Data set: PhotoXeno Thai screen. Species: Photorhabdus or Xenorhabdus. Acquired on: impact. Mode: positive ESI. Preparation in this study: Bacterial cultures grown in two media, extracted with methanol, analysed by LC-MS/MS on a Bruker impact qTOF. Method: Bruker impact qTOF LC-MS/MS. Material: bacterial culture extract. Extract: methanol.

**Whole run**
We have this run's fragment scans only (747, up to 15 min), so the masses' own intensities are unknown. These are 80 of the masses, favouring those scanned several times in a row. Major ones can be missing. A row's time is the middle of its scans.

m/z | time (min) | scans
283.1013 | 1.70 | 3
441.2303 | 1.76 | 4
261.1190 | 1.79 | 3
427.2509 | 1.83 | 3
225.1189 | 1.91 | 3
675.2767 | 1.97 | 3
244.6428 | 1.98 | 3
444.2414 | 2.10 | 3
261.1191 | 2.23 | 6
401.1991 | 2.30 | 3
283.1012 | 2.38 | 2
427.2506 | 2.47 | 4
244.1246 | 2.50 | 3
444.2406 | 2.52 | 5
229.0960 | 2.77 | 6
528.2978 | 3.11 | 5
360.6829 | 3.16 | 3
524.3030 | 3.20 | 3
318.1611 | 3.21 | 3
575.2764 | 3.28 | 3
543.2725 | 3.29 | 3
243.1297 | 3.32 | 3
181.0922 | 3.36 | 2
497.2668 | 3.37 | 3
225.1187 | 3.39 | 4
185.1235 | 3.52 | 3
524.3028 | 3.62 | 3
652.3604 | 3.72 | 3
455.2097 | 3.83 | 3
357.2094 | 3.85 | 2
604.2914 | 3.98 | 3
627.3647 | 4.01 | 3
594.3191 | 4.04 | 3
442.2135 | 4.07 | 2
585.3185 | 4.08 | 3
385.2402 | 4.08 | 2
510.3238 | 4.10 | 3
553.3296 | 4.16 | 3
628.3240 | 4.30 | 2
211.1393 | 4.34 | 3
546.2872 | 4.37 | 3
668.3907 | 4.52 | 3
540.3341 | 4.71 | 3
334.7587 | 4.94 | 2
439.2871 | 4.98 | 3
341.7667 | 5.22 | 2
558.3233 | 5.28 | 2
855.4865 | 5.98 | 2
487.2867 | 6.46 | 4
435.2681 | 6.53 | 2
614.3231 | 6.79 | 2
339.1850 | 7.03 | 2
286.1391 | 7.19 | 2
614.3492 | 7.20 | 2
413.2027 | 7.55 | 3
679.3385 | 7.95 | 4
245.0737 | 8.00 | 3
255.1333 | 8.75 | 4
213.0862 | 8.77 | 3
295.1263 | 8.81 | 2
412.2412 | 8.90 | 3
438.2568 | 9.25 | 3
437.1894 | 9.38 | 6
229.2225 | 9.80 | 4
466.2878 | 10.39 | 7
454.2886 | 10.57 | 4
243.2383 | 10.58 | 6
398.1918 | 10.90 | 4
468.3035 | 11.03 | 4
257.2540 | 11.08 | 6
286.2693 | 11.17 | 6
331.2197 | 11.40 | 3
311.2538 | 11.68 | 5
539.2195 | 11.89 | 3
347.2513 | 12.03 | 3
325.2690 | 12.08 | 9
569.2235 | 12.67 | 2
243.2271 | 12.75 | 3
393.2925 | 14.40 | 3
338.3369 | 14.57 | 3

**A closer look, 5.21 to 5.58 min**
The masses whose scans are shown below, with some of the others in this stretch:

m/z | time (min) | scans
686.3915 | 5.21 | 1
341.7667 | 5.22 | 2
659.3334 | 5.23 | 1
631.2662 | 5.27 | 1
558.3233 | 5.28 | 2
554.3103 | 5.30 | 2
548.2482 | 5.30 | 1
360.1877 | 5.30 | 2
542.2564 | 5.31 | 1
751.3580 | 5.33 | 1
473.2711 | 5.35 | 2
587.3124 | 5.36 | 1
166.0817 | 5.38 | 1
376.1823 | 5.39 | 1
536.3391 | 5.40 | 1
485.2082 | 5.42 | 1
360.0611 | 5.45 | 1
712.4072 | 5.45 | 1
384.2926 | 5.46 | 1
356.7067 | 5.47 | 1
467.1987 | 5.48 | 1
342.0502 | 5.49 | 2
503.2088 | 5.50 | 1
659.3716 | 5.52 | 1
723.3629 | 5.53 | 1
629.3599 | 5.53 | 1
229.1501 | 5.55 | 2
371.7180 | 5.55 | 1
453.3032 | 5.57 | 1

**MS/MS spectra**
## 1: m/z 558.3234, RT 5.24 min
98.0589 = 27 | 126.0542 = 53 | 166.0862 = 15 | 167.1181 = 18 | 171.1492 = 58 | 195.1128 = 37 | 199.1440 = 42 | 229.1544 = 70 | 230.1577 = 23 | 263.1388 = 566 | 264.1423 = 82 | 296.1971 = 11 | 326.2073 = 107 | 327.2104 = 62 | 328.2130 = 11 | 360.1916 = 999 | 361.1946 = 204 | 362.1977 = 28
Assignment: [M+H]+ of C29H43N5O6; a weak lead is CC(C)C(N)C(=O)NC(C(=O)N1CCCC1C(=O)N1CCCC1C(=O)NC(Cc1ccccc1)C(=O)O)C(C)C or something close to it. Class: Polypeptides.
Annotated peaks: 126.0542 C6H8NO2+; 171.1492 C9H19N2O+; 199.1440 C10H19N2O2+; 229.1544 C11H21N2O3+; 360.1916 C19H26N3O4+

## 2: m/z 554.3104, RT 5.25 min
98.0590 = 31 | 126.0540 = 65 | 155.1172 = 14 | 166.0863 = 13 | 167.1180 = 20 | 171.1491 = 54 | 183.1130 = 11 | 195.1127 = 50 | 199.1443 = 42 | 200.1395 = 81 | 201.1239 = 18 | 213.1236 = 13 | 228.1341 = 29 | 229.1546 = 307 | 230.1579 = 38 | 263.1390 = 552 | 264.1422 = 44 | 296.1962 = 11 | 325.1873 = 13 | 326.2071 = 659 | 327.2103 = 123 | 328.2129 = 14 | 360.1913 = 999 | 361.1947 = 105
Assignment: Likely formula C26H43N5O8 ([M+H]+, ion C26H44N5O8+). Class: Polypeptides. A better scan would help confirm this.
Candidates for C26H43N5O8 [M+H]+, with the chance of each: CCC(C)C(NC(=O)C1CCCN1C(=O)C1CCCN1C(=O)C(NC(=O)C(N)CC(=O)O)C(C)CC)C(=O)O (in silico), p=0.07; CCC(C)C(NC(=O)C(N)CC(=O)O)C(=O)N1CCCC1C(=O)N1CCCC1C(=O)NC(CC(C)C)C(=O)O (in silico), p=0.03; none of these, p=0.90
Annotated peaks: 126.0540 C6H8NO2+; 171.1491 C9H19N2O+; 195.1127 C10H15N2O2+; 199.1443 C10H19N2O2+; 229.1546 C11H21N2O3+

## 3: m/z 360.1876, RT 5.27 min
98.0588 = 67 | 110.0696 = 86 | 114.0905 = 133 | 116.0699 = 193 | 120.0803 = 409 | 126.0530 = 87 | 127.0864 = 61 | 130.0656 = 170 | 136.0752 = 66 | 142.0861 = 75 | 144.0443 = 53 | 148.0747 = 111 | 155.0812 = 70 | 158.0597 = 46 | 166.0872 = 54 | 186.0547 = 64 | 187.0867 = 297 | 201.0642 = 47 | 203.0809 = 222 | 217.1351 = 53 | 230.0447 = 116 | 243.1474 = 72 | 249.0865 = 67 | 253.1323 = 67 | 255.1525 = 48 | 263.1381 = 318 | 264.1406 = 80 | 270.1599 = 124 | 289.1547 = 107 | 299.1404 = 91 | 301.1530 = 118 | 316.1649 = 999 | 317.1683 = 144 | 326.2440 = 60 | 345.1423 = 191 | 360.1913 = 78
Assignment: Reads as metal adduct ion.

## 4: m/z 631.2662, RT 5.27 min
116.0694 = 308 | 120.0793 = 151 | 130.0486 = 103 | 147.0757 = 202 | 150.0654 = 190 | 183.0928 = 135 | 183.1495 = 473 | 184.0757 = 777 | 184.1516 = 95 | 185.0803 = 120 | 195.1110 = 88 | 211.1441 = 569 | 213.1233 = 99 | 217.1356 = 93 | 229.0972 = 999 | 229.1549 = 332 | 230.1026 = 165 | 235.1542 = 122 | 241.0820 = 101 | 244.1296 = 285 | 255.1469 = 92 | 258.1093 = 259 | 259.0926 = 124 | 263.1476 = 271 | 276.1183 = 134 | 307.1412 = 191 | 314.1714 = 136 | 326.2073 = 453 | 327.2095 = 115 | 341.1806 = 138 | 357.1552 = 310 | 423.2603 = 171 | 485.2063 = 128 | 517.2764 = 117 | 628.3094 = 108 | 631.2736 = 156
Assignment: Losses from the precursor: C6H10O4 to 485.2063. By mass alone: 116.0694 C5H10NO2+.

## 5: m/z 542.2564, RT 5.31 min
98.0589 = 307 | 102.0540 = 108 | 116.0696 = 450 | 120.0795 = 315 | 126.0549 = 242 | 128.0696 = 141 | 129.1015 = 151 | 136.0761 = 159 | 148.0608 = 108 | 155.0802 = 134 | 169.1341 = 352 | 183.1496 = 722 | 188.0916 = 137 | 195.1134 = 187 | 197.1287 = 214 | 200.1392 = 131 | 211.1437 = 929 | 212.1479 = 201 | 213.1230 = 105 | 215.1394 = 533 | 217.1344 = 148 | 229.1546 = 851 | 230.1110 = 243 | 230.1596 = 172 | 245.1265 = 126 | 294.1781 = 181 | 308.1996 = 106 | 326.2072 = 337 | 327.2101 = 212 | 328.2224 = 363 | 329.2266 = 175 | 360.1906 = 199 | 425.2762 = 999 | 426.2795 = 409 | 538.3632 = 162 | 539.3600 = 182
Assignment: By mass alone: 116.0696 C5H10NO2+, 102.0540 C4H8NO2+.

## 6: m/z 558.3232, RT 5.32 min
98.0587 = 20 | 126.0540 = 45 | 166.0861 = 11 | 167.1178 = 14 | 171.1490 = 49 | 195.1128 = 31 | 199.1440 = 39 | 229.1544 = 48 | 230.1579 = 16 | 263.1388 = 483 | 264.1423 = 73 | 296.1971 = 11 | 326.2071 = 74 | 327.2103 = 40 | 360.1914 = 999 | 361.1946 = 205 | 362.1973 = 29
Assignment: [M+H]+ of C29H43N5O6; a weak lead is CC(C)C(N)C(=O)NC(C(=O)N1CCCC1C(=O)N1CCCC1C(=O)NC(Cc1ccccc1)C(=O)O)C(C)C or something close to it. Class: Polypeptides.
Annotated peaks: 126.0540 C6H8NO2+; 171.1490 C9H19N2O+; 229.1544 C11H21N2O3+; 360.1914 C19H26N3O4+

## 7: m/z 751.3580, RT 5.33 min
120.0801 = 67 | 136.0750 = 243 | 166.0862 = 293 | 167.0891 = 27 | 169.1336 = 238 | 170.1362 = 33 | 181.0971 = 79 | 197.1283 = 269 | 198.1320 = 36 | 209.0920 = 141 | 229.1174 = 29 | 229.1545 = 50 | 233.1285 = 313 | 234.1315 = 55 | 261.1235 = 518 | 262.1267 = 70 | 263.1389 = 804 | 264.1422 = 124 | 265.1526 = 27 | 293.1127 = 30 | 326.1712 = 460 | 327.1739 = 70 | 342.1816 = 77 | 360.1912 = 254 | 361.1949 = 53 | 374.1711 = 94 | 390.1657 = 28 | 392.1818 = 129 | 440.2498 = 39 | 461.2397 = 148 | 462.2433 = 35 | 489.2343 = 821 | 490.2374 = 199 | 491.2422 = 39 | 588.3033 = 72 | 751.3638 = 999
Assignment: Likely CC(C)C(NC(=O)C1CCCN1C(=O)C(N)Cc1ccc(O)cc1)C(=O)NC(CCC(=O)O)C(=O)N1CCCC1C(=O)NC(Cc1ccccc1)C(=O)O or a close isomer (C38H50N6O10, [M+H]+). Class: Carboxylic acids and derivatives.
Annotated peaks: 136.0750 C8H10NO+; 166.0862 C9H12NO2+; 169.1336 C9H17N2O+; 181.0971 C9H13N2O2+; 197.1283 C10H17N2O2+; 209.0920 C10H13N2O3+; 229.1545 C11H21N2O3+; 751.3638 C38H51N6O10+ (precursor)

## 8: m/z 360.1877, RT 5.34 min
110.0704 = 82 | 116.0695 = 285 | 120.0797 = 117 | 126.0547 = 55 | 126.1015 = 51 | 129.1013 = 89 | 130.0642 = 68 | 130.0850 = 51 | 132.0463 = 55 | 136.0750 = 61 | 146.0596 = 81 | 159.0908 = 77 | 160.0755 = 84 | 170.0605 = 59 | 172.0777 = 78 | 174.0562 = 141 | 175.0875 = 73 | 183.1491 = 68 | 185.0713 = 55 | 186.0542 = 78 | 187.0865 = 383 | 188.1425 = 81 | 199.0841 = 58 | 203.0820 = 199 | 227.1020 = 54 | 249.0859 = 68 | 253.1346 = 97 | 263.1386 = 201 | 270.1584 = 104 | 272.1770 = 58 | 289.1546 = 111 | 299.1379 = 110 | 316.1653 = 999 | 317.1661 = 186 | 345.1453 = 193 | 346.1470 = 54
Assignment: Reads as metal adduct ion.

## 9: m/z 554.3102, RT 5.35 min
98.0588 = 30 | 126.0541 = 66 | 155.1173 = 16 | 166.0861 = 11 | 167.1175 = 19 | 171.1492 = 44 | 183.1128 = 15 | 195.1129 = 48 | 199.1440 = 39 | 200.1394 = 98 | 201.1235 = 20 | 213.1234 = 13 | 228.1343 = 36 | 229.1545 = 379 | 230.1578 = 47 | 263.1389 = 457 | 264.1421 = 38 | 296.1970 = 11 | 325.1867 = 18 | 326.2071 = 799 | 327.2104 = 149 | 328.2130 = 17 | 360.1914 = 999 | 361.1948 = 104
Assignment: Likely formula C26H43N5O8 ([M+H]+, ion C26H44N5O8+). Class: Polypeptides. A better scan would help confirm this.
Candidates for C26H43N5O8 [M+H]+, with the chance of each: CCC(C)C(NC(=O)C1CCCN1C(=O)C1CCCN1C(=O)C(NC(=O)C(N)CC(=O)O)C(C)CC)C(=O)O (in silico), p=0.07; CCC(C)C(NC(=O)C(N)CC(=O)O)C(=O)N1CCCC1C(=O)N1CCCC1C(=O)NC(CC(C)C)C(=O)O (in silico), p=0.03; none of these, p=0.90
Annotated peaks: 126.0541 C6H8NO2+; 171.1492 C9H19N2O+; 195.1129 C10H15N2O2+; 200.1394 C9H18N3O2+; 229.1545 C11H21N2O3+

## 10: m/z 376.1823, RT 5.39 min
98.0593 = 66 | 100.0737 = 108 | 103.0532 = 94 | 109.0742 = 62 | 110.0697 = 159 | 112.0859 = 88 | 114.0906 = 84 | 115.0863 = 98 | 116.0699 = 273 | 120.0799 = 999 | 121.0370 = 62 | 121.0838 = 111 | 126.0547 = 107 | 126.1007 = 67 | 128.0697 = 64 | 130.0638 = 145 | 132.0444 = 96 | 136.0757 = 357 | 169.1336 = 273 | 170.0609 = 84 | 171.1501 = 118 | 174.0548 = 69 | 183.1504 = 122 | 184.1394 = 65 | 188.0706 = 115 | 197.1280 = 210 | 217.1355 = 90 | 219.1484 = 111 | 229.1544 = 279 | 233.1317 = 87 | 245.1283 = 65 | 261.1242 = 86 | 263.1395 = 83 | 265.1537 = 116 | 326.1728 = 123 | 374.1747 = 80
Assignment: Ion formula probably C19H26N3O5+. The call may need more than this one scan.
Candidates for C19H25N3O5 [M+H]+, with the chance of each: Pro-Tyr-Pro, O=C(NC(Cc1ccc(O)cc1)C(=O)N1CCCC1C(=O)O)C1CCCN1, p=0.32; none of these, p=0.68
Annotated peaks: 98.0593 C5H8NO+; 100.0737 C5H10NO+; 103.0532 C8H7+; 109.0742 C6H9N2+; 110.0697 C5H8N3+; 112.0859 C5H10N3+; 114.0906 C6H12NO+; 115.0863 C5H11N2O+; 116.0699 C5H10NO2+; 126.0547 C6H8NO2+; 126.1007 C6H12N3+; 128.0697 C6H10NO2+; 130.0638 C9H8N+; 132.0444 C8H6NO+; 136.0757 C8H10NO+; 169.1336 C9H17N2O+; 170.0609 C11H8NO+; 171.1501 C9H19N2O+; 174.0548 C10H8NO2+; 188.0706 C11H10NO2+; 197.1280 C10H17N2O2+; 219.1484 C13H19N2O+; 229.1544 C11H21N2O3+; 233.1317 C18H17+; 245.1283 C14H17N2O2+; 263.1395 C14H19N2O3+; 265.1537 C14H21N2O3+; 326.1728 C15H24N3O5+

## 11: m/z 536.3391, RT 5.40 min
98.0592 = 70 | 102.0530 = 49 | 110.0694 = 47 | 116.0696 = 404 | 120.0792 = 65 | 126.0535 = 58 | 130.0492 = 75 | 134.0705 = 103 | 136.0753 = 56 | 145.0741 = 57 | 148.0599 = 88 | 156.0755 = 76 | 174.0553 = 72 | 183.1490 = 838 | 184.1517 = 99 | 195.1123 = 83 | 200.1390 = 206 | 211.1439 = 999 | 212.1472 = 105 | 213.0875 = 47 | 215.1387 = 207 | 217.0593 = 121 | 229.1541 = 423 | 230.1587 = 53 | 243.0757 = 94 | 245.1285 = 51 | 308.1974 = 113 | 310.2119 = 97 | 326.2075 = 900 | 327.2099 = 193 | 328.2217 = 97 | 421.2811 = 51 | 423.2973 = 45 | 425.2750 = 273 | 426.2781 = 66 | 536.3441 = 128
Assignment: [M+H]+ of C27H45N5O6; a weak lead is CCC(C)C(NC(=O)C1CCCN1C(=O)C(CC(C)C)NC(=O)C1CCCN1)C(=O)N1CCCC1C(=O)O or something close to it.
Candidates for C27H45N5O6 [M+H]+, with the chance of each: CCC(C)C(NC(=O)C1CCCN1C(=O)C(CC(C)C)NC(=O)C1CCCN1)C(=O)N1CCCC1C(=O)O, p=0.16; none of these, p=0.84
Annotated peaks: 98.0592 C5H8NO+; 110.0694 C5H8N3+; 116.0696 C5H10NO2+; 126.0535 C6H8NO2+; 130.0492 C5H8NO3+; 134.0705 C7H8N3+; 136.0753 C8H10NO+; 145.0741 C9H9N2+; 156.0755 C6H10N3O2+; 174.0553 C10H8NO2+; 183.1490 C10H19N2O+; 195.1123 C10H15N2O2+; 200.1390 C9H18N3O2+; 211.1439 C11H19N2O2+; 215.1387 C10H19N2O3+; 217.0593 C11H9N2O3+; 229.1541 C11H21N2O3+; 243.0757 C13H11N2O3+; 308.1974 C16H26N3O3+; 536.3441 C27H46N5O6+ (precursor)

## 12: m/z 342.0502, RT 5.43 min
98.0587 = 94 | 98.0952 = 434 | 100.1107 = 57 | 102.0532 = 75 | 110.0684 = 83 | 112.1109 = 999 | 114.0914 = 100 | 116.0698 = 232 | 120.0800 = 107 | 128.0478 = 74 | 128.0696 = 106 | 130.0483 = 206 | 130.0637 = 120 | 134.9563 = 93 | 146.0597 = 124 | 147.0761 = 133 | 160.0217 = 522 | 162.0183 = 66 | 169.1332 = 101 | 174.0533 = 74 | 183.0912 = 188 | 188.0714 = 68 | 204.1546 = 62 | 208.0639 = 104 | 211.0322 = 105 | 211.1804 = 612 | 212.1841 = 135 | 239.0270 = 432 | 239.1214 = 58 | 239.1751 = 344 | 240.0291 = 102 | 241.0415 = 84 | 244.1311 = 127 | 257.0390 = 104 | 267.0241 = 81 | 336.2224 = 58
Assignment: Ion formula probably C16H12N3O4S+. A better scan would help confirm this.

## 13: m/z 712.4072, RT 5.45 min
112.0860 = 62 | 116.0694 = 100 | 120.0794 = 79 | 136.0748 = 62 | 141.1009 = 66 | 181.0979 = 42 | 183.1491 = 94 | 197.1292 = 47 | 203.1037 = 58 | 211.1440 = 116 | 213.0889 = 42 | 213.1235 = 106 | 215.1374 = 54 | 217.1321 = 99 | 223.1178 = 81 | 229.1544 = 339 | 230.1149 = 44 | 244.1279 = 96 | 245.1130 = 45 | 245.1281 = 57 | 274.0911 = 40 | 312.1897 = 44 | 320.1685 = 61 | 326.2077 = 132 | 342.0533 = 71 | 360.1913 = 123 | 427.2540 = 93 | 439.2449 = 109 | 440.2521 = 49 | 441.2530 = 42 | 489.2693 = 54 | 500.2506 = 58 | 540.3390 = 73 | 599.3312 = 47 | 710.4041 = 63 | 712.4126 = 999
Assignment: By mass alone: 116.0694 C5H10NO2+.

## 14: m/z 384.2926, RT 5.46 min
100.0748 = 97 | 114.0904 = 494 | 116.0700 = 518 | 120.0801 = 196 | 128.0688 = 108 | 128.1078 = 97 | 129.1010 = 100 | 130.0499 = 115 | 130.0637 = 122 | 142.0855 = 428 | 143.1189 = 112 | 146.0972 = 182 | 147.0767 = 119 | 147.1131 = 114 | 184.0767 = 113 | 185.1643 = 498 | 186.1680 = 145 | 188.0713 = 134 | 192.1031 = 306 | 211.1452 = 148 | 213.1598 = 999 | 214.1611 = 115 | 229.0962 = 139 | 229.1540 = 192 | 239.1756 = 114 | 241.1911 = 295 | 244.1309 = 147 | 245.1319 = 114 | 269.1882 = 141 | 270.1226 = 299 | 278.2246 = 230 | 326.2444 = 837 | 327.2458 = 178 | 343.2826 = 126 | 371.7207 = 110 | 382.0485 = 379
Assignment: By mass alone: 143.1189 C7H15N2O+, 116.0700 C5H10NO2+.

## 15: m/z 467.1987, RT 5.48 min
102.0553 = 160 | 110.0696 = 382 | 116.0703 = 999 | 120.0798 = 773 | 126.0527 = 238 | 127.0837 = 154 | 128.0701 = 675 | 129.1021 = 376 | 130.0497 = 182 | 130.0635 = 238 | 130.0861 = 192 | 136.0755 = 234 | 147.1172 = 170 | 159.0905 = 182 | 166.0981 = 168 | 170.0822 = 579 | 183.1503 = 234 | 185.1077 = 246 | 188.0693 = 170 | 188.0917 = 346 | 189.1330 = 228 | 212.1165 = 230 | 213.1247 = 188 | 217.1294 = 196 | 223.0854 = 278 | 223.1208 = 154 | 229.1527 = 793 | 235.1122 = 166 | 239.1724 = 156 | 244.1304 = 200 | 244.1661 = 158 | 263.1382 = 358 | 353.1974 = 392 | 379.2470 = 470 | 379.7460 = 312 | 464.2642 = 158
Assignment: Ion formula probably C22H31N2O9+. Another ion of the same compound would help confirm this.
Annotated peaks: 102.0553 C4H8NO2+; 116.0703 C5H10NO2+; 126.0527 C6H8NO2+; 128.0701 C6H10NO2+; 129.1021 C6H13N2O+; 130.0497 C5H8NO3+; 130.0635 C9H8N+; 130.0861 C6H12NO2+; 136.0755 C8H10NO+; 147.1172 C11H15+; 159.0905 C10H11N2+; 183.1503 C10H19N2O+; 185.1077 C12H13N2+; 188.0693 C11H10NO2+; 188.0917 C8H14NO4+; 213.1247 C15H17O+; 223.0854 C14H11N2O+; 223.1208 C15H15N2+; 229.1527 C11H21N2O3+; 235.1122 C17H15O+; 239.1724 C13H23N2O2+; 244.1304 C15H18NO2+; 263.1382 C14H19N2O3+; 353.1974 C19H29O6+

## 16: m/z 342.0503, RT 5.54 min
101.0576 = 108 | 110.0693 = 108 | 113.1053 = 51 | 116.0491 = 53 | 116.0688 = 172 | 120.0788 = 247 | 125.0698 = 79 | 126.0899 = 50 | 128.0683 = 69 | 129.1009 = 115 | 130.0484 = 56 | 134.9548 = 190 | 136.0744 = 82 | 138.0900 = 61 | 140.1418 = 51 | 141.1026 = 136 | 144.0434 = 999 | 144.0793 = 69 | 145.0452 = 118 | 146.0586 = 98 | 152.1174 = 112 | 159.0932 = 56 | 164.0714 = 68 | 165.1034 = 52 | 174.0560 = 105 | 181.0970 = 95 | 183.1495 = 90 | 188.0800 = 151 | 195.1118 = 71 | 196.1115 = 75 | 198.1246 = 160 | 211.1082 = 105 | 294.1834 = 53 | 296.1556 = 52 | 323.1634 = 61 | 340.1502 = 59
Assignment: Ion formula probably C16H12N3O4S+. A better scan would help confirm this.

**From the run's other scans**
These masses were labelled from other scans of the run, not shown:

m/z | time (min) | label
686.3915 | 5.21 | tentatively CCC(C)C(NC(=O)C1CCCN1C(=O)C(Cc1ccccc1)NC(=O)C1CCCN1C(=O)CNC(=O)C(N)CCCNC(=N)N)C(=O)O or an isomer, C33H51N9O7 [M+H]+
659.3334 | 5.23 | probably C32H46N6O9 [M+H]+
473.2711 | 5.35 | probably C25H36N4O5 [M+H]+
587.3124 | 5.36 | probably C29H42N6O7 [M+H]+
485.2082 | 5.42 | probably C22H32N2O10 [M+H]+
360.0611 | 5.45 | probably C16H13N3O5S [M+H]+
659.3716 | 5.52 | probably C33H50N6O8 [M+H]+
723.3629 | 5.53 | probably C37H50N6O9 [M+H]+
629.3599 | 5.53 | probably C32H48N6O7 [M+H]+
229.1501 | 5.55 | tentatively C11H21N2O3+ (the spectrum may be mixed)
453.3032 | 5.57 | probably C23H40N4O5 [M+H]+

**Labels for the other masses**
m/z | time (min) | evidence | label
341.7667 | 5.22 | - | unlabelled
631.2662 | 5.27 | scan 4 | unlabelled
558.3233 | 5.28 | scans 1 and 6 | tentatively CC(C)C(N)C(=O)NC(C(=O)N1CCCC1C(=O)N1CCCC1C(=O)NC(Cc1ccccc1)C(=O)O)C(C)C or an isomer, C29H43N5O6 [M+H]+
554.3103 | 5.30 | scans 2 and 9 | probably C26H43N5O8 [M+H]+
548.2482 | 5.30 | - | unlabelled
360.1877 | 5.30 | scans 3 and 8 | probably a metal adduct ion
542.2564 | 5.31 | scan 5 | unlabelled
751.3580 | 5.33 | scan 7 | likely CC(C)C(NC(=O)C1CCCN1C(=O)C(N)Cc1ccc(O)cc1)C(=O)NC(CCC(=O)O)C(=O)N1CCCC1C(=O)NC(Cc1ccccc1)C(=O)O or an isomer, C38H50N6O10 [M+H]+
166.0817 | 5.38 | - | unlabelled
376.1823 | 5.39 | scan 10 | tentatively C19H26N3O5+
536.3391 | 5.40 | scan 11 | tentatively CCC(C)C(NC(=O)C1CCCN1C(=O)C(CC(C)C)NC(=O)C1CCCN1)C(=O)N1CCCC1C(=O)O or an isomer, C27H45N5O6 [M+H]+
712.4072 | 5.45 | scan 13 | unlabelled
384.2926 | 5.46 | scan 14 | unlabelled
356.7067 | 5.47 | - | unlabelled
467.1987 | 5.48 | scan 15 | tentatively C22H31N2O9+
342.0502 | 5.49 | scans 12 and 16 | tentatively C16H12N3O4S+
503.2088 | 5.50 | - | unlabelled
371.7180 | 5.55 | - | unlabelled